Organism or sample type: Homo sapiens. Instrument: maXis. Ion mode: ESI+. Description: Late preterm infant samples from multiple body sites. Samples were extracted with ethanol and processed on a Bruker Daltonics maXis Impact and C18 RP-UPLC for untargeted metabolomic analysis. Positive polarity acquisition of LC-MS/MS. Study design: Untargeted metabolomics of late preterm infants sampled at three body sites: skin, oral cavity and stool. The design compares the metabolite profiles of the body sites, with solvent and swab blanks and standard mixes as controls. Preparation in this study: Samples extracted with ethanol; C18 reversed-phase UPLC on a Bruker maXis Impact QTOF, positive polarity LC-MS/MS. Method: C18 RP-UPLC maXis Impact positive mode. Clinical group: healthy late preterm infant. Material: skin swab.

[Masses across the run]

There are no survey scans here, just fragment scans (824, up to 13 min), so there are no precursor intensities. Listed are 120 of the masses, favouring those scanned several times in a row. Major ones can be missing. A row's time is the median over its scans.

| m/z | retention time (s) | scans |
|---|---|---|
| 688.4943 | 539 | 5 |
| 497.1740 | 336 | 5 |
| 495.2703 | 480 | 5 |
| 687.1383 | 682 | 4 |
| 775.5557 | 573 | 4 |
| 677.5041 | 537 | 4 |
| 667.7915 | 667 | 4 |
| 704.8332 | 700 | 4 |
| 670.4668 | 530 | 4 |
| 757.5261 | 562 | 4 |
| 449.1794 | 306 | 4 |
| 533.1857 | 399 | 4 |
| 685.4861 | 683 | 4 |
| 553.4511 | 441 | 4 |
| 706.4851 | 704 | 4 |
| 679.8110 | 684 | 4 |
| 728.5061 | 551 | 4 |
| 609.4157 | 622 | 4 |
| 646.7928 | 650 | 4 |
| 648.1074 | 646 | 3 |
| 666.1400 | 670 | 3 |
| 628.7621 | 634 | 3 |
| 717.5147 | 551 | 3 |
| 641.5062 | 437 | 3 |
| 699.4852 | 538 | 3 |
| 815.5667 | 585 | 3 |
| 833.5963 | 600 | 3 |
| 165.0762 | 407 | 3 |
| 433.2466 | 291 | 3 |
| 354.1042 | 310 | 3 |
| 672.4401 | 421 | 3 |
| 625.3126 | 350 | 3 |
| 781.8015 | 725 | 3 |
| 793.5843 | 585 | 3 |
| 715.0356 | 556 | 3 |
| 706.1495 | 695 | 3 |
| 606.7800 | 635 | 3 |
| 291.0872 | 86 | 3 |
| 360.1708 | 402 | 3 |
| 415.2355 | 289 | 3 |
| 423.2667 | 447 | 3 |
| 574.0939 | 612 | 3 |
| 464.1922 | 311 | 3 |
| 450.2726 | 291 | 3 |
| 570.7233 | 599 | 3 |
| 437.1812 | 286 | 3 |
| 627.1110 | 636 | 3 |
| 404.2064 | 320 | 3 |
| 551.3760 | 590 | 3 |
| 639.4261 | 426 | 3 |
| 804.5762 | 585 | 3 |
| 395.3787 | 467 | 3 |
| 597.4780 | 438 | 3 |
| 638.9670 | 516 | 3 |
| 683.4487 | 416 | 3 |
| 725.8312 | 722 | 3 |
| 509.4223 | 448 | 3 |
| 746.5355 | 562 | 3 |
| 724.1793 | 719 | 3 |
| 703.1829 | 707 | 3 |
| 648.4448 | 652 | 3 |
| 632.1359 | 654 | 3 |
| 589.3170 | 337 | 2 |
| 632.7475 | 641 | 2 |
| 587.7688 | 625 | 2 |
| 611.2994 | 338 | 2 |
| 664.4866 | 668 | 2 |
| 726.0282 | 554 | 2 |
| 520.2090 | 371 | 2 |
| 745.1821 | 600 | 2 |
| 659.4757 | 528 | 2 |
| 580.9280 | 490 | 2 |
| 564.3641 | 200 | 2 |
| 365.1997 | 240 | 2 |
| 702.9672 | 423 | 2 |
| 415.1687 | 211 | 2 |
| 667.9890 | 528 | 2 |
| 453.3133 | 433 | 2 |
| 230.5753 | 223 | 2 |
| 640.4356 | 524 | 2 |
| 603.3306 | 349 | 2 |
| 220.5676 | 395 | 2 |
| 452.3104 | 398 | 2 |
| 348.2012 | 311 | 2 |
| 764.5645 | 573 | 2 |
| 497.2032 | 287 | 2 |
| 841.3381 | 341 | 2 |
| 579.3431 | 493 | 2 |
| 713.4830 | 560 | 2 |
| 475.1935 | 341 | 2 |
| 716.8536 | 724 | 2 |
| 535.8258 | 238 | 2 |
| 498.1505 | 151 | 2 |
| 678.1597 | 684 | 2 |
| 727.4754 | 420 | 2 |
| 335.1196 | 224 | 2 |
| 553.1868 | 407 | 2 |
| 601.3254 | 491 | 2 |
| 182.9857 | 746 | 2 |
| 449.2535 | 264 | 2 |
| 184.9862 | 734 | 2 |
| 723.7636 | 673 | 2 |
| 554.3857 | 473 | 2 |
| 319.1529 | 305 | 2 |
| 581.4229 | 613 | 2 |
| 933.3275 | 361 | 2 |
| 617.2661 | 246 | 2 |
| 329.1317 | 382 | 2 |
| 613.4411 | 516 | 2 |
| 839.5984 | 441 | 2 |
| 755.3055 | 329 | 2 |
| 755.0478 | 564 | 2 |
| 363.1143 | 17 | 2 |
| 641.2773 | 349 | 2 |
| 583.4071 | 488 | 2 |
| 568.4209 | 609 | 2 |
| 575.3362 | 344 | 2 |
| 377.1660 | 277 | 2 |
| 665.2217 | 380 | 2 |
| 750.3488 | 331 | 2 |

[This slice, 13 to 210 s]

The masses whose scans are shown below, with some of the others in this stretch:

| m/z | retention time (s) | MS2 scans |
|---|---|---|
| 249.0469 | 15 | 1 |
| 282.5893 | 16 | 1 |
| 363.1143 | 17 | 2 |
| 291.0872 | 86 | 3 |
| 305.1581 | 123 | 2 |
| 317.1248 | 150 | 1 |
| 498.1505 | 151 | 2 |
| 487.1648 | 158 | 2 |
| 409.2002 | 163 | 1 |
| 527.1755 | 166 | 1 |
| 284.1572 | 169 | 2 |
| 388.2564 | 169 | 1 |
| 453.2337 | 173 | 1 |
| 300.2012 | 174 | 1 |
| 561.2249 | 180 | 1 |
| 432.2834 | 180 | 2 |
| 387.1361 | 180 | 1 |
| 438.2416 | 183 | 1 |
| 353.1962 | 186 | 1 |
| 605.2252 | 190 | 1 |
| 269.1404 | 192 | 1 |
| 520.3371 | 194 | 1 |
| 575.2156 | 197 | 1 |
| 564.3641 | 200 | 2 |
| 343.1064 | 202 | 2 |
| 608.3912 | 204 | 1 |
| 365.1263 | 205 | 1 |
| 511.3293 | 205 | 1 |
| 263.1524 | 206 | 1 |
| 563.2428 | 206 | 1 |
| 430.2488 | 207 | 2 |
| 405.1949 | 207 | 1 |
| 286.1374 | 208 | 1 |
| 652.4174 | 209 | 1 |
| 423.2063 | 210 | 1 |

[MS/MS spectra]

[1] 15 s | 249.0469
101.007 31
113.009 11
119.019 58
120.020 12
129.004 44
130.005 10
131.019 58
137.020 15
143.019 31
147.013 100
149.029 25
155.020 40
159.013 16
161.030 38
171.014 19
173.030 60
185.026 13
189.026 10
Losses from the precursor: C2H4O2 to 189.026. Candidate ion formulas, none certain: C6H9N4O7+, score 0.28.

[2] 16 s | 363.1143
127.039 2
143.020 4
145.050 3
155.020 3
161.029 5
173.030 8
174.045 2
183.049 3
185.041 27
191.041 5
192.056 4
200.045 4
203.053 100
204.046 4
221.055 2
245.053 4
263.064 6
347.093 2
Candidate ion formulas, none certain: C12H19N4O9+, score 0.32.

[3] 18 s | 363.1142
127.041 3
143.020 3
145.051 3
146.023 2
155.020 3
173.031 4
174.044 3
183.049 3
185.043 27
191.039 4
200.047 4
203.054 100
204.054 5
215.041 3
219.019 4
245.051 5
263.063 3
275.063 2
Candidate ion formulas, none certain: C16H19N4O4S+, score 0.16.

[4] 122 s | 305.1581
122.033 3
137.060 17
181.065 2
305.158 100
Likely Hexaethylene glycol, OCCOCCOCCOCCOCCOCCO (C12H26O7, [M+Na]+). This ion alone may not settle the call. (p = 0.79).
Peak formulas, by exact mass: 305.158 C12H26NaO7+ precursor; 137.060 C8H9O2+

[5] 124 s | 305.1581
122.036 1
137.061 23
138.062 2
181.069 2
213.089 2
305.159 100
Likely Hexaethylene glycol, OCCOCCOCCOCCOCCOCCO (C12H26O7, [M+Na]+). This ion alone may not settle the call. (p = 0.79).
Peak formulas, by exact mass: 305.159 C12H26NaO7+ precursor; 181.069 C6H13O6+; 137.061 C8H9O2+

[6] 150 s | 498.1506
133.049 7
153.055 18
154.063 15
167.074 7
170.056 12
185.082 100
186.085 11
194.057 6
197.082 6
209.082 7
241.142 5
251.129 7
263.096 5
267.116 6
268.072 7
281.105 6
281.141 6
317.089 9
Ion formula probably C19H29N3NaO9S+. This ion alone may not settle the call. (p = 0.62).
Peak formulas, by exact mass: 209.082 C11H13O4+; 197.082 C10H13O4+; 185.082 C9H13O4+; 167.074 C6H15O3S+; 153.055 C8H9O3+

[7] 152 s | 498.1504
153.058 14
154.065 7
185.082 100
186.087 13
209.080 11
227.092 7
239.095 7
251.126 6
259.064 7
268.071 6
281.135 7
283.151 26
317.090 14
Ion formula probably C19H29N3NaO9S+. This ion alone may not settle the call. (p = 0.88).
Peak formulas, by exact mass: 185.082 C9H13O4+; 153.058 C5H13O3S+

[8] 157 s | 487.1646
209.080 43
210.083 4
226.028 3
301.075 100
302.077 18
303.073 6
Candidate ion formulas, none certain: C23H27N4O6S+, score 0.08.

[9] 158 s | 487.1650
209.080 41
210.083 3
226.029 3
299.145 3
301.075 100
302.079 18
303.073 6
Candidate ion formulas, none certain: C23H27N4O6S+, score 0.08.

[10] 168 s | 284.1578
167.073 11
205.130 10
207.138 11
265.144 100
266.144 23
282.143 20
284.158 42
Candidate ion formulas, none certain: C13H22N3O4+, score 0.52. The first would be C13H21N3O4 as [M+H]+.

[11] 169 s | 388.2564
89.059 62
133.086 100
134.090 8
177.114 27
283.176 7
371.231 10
Likely Octaethylene glycol, OCCOCCOCCOCCOCCOCCOCCOCCO (C16H34O9, [M+NH4]+). (p = 0.89). Likely class: Organooxygen compounds.
Ranked candidates for C16H34O9 [M+NH4]+: 0.89 Octaethylene glycol, OCCOCCOCCOCCOCCOCCOCCOCCO; 0.11 something else
Peak formulas, by exact mass: 371.231 C16H35O9+ loss of NH3; 283.176 C12H27O7+ (piece *OCCOCCOCCOCCOCCOCCO); 177.114 C8H17O4+ (piece *CCOCCOCCOCCO); 133.086 C6H13O3+ (piece *CCOCCOCCO); 89.059 C4H9O2+ (piece *CCOCCO)

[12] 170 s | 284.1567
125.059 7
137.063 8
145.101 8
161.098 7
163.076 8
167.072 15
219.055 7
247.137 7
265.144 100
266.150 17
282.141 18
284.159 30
Ion formula probably C13H24NaO5+. The selected precursor is its M+1 isotope peak. (p = 0.56)

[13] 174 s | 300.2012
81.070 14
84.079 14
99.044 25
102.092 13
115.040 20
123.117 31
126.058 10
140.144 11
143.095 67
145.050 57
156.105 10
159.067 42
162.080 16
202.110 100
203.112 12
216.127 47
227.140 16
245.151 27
By mass alone: 140.144 C9H18N+.

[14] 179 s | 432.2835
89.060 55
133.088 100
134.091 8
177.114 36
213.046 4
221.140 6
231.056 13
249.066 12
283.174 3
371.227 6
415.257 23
Likely Nonaethylene glycol, OCCOCCOCCOCCOCCOCCOCCOCCOCCO (C18H38O10, [M+NH4]+). (p = 0.86).
Ranked candidates for C18H38O10 [M+NH4]+: 0.86 Nonaethylene glycol, OCCOCCOCCOCCOCCOCCOCCOCCOCCO; 0.14 something else
Peak formulas, by exact mass: 415.257 C18H39O10+ loss of NH3; 371.227 C16H35O9+ (piece *OCCOCCOCCOCCOCCOCCOCCOCCO); 221.140 C10H21O5+ (piece *CCOCCOCCOCCOCCO); 177.114 C8H17O4+ (piece *CCOCCOCCOCCO); 133.088 C6H13O3+ (piece *CCOCCOCCO); 89.060 C4H9O2+ (piece *CCOCCO)

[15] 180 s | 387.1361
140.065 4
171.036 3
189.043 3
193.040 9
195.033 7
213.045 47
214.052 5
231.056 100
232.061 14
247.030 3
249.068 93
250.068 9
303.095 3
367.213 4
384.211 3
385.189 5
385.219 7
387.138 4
Reads as metal adduct ion. (p = 0.60)

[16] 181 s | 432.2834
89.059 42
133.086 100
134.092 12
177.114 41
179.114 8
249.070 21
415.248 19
Likely Nonaethylene glycol, OCCOCCOCCOCCOCCOCCOCCOCCOCCO (C18H38O10, [M+NH4]+). (p = 0.85). Likely class: Organooxygen compounds.
Ranked candidates for C18H38O10 [M+NH4]+: 0.85 Nonaethylene glycol, OCCOCCOCCOCCOCCOCCOCCOCCOCCO; 0.15 something else
Peak formulas, by exact mass: 177.114 C8H17O4+ (piece *CCOCCOCCOCCO); 133.086 C6H13O3+ (piece *CCOCCOCCO); 89.059 C4H9O2+ (piece *CCOCCO)

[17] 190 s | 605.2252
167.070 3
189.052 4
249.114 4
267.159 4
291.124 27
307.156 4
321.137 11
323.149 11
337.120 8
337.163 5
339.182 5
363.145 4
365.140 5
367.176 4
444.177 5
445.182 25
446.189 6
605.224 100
C28H38NaO13+; most likely C28H38O13 as [M+Na]+. No structure assigned. (p = 0.87).
Peak formulas, by exact mass: 605.224 C28H38NaO13+ precursor; 321.137 C17H21O6+; 307.156 C17H23O5+; 291.124 C16H19O5+; 249.114 C14H17O4+; 189.052 C9H10NaO3+

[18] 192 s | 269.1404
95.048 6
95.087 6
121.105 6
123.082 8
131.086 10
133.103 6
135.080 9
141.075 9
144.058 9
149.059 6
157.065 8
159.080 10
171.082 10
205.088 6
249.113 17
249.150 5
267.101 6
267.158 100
Ion formula probably C14H21O5+. This scan alone may not settle the call. Some main peaks are unassigned, so the spectrum may be mixed.

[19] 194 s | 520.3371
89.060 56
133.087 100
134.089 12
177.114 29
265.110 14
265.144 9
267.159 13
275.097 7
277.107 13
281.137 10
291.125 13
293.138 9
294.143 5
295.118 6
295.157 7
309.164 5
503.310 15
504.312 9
Likely undecaethylene glycol, OCCOCCOCCOCCOCCOCCOCCOCCOCCOCCOCCO (C22H46O12, [M+NH4]+). (p = 0.80).
Ranked candidates for C22H46O12 [M+NH4]+: 0.80 undecaethylene glycol, OCCOCCOCCOCCOCCOCCOCCOCCOCCOCCOCCO; 0.20 something else
Peak formulas, by exact mass: 503.310 C22H47O12+ loss of NH3; 281.137 C15H21O5+; 277.107 C15H17O5+; 275.097 C8H19O10+; 267.159 C15H23O4+; 265.144 C15H21O4+; 177.114 C8H17O4+ (piece *CCOCCOCCOCCO); 133.087 C6H13O3+ (piece *CCOCCOCCO); 89.060 C4H9O2+ (piece *CCOCCO)

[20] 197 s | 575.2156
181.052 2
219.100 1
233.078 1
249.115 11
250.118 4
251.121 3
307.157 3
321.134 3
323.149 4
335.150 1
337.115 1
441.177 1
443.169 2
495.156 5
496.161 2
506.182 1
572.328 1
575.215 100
Likely Lyoniside, COc1cc(C2c3c(cc(OC)c(O)c3OC)CC(CO)C2COC2OCC(O)C(O)C2O)cc(OC)c1O or a close isomer (C27H36O12, [M+Na]+). This scan alone may not settle the call. (p = 0.80).
Ranked candidates for C27H36O12 [M+Na]+: 0.35 Lyoniside, COc1cc(C2c3c(cc(OC)c(O)c3OC)CC(CO)C2COC2OCC(O)C(O)C2O)cc(OC)c1O; 0.65 something else
Peak formulas, by exact mass: 575.215 C27H36NaO12+ precursor; 495.156 C23H27O12+ loss of C4H9Na; 443.169 C22H28NaO8+; 337.115 C13H21O10+; 307.157 C17H23O5+; 249.115 C14H17O4+; 233.078 C11H14NaO4+; 181.052 C9H9O4+

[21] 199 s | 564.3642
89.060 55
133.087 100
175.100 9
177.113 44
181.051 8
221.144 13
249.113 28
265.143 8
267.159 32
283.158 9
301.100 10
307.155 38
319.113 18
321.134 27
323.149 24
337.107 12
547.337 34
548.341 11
Likely dodecaethylene glycol, OCCOCCOCCOCCOCCOCCOCCOCCOCCOCCOCCOCCO (C24H50O13, [M+NH4]+). (p = 0.73).
Ranked candidates for C24H50O13 [M+NH4]+: 0.73 dodecaethylene glycol, OCCOCCOCCOCCOCCOCCOCCOCCOCCOCCOCCOCCO; 0.27 something else
Peak formulas, by exact mass: 547.337 C24H51O13+ loss of NH3; 307.155 C17H23O5+; 267.159 C15H23O4+; 265.143 C15H21O4+; 249.113 C14H17O4+; 181.051 C9H9O4+; 177.113 C8H17O4+ (piece *CCOCCOCCOCCO); 133.087 C6H13O3+ (piece *CCOCCOCCO); 89.060 C4H9O2+ (piece *CCOCCO)

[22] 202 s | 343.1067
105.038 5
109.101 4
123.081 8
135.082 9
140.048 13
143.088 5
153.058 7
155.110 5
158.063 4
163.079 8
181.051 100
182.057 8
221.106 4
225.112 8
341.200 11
Ion formula probably C15H19O9+. This scan alone may not settle the call. (p = 0.89).
Ranked candidates for C15H20O10 [M+H-H2O]+: 0.25 COc1cc(C(=O)OCC2OC(O)C(O)C(O)C2O)cc(OC)c1O; 0.05 Benzoic acid + 1O, 2MeO, O-Hex, COc1cc(C(=O)OC2OC(CO)C(O)C(O)C2O)cc(OC)c1O; 0.70 something else
Peak formulas, by exact mass: 225.112 C12H17O4+; 181.051 C9H9O4+; 135.082 C9H11O+; 123.081 C8H11O+; 109.101 C8H13+

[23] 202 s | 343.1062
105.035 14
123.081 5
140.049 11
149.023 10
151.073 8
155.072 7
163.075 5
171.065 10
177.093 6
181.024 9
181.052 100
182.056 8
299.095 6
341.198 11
Ion formula C15H19O9+; adduct and structure open. This scan alone may not settle the call. Some main peaks are unassigned, so the spectrum may be mixed.

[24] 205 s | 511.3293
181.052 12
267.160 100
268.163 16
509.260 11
Ion formula C26H48NaO8+; adduct and structure open. This scan alone may not settle the call. (p = 0.93).
Peak formulas, by exact mass: 181.052 C9H9O4+

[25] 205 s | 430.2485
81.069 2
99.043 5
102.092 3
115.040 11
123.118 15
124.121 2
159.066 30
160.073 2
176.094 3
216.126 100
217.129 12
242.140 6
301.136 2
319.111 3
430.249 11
Likely COC(=O)CCC(=O)OCCN1C(C)(C)CC(OC(=O)CCC(=O)OC)CC1(C)C (C21H35NO8, [M+H]+). (p = 0.78).
Ranked candidates for C21H35NO8 [M+H]+: 0.78 COC(=O)CCC(=O)OCCN1C(C)(C)CC(OC(=O)CCC(=O)OC)CC1(C)C; 0.22 something else
Peak formulas, by exact mass: 430.249 C21H36NO8+ precursor; 242.140 C12H20NO4+; 216.126 C10H18NO4+; 159.066 C7H11O4+ (piece *CCOC(=O)CCC(=O)OC); 123.118 C9H15+; 115.040 C5H7O3+ (piece *C(=O)CCC(=O)OC); 99.043 C5H7O2+

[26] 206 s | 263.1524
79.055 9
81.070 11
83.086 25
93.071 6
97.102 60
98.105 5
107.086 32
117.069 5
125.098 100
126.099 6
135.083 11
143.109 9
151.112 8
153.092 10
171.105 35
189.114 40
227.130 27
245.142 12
A weak lead: MG 9:1;O2, C12H22O6, [M+H]+. This scan alone may not settle the call. (p = 0.62).
Peak formulas, by exact mass: 227.130 C12H19O4+ loss of 2 H2O; 189.114 C9H17O4+ loss of C3H6O2; 153.092 C9H13O2+; 151.112 C10H15O+; 135.083 C9H11O+; 125.098 C8H13O+; 117.069 C9H9+; 107.086 C8H11+; 97.102 C7H13+; 93.071 C7H9+; 83.086 C6H11+; 81.070 C6H9+; 79.055 C6H7+

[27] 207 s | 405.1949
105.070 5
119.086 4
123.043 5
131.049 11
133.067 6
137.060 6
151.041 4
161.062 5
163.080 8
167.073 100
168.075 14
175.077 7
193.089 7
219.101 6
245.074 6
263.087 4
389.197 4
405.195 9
Ion formula C22H29O7+; adduct and structure open. This scan alone may not settle the call. Some main peaks are unassigned, so the spectrum may be mixed.

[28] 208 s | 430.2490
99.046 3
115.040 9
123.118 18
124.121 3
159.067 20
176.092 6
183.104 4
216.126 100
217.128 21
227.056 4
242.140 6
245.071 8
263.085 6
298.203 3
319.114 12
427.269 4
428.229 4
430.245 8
Likely COC(=O)CCC(=O)OCCN1C(C)(C)CC(OC(=O)CCC(=O)OC)CC1(C)C (C21H35NO8, [M+H]+). This scan alone may not settle the call. (p = 0.70).
Ranked candidates for C21H35NO8 [M+H]+: 0.70 COC(=O)CCC(=O)OCCN1C(C)(C)CC(OC(=O)CCC(=O)OC)CC1(C)C; 0.30 something else
Peak formulas, by exact mass: 430.245 C21H36NO8+ precursor; 242.140 C12H20NO4+; 216.126 C10H18NO4+; 176.092 C7H14NO4+; 159.067 C7H11O4+ (piece *CCOC(=O)CCC(=O)OC); 123.118 C9H15+; 115.040 C5H7O3+ (piece *C(=O)CCC(=O)OC)

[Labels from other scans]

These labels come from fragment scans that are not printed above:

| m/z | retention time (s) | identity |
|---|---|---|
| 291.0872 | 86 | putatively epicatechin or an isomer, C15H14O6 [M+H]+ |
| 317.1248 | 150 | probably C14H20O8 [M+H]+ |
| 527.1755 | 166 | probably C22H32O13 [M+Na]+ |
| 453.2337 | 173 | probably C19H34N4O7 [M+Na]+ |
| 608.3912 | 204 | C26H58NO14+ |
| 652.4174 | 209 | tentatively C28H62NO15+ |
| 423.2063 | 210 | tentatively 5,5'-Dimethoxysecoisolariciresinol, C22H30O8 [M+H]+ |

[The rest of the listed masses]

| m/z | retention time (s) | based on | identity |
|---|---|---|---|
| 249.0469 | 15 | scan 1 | no label |
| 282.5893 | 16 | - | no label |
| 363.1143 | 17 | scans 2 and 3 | no label |
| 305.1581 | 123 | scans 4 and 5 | likely Hexaethylene glycol, C12H26O7 [M+Na]+, usually a lab contaminant |
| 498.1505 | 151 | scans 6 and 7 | tentatively C19H29N3NaO9S+ |
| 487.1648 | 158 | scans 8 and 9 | no label |
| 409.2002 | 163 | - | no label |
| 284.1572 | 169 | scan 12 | perhaps an isotope peak of C13H24NaO5+ |
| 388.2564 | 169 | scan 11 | likely Octaethylene glycol, C16H34O9 [M+NH4]+, usually a lab contaminant |
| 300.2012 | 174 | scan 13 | no label |
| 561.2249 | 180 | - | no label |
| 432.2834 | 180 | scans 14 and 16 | likely Nonaethylene glycol, C18H38O10 [M+NH4]+, usually a lab contaminant |
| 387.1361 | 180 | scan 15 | probably a metal adduct ion |
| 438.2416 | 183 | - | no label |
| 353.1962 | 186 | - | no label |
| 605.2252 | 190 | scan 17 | probably C28H38O13 [M+Na]+ |
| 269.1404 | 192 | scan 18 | tentatively C14H21O5+ (the spectrum may be mixed) |
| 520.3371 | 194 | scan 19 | likely undecaethylene glycol, C22H46O12 [M+NH4]+, usually a lab contaminant |
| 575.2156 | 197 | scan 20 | likely Lyoniside or an isomer, C27H36O12 [M+Na]+ |
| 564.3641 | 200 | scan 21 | likely dodecaethylene glycol, C24H50O13 [M+NH4]+, usually a lab contaminant |
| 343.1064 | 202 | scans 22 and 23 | tentatively C15H19O9+ |
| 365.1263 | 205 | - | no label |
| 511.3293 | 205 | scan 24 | probably C26H48NaO8+ |
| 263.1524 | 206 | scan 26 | tentatively MG 9:1;O2, C12H22O6 [M+H]+ |
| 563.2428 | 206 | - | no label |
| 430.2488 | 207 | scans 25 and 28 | likely COC(=O)CCC(=O)OCCN1C(C)(C)CC(OC(=O)CCC(=O)OC)CC1(C)C, C21H35NO8 [M+H]+, usually a lab contaminant |
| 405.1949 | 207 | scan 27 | probably C22H29O7+ (the spectrum may be mixed) |
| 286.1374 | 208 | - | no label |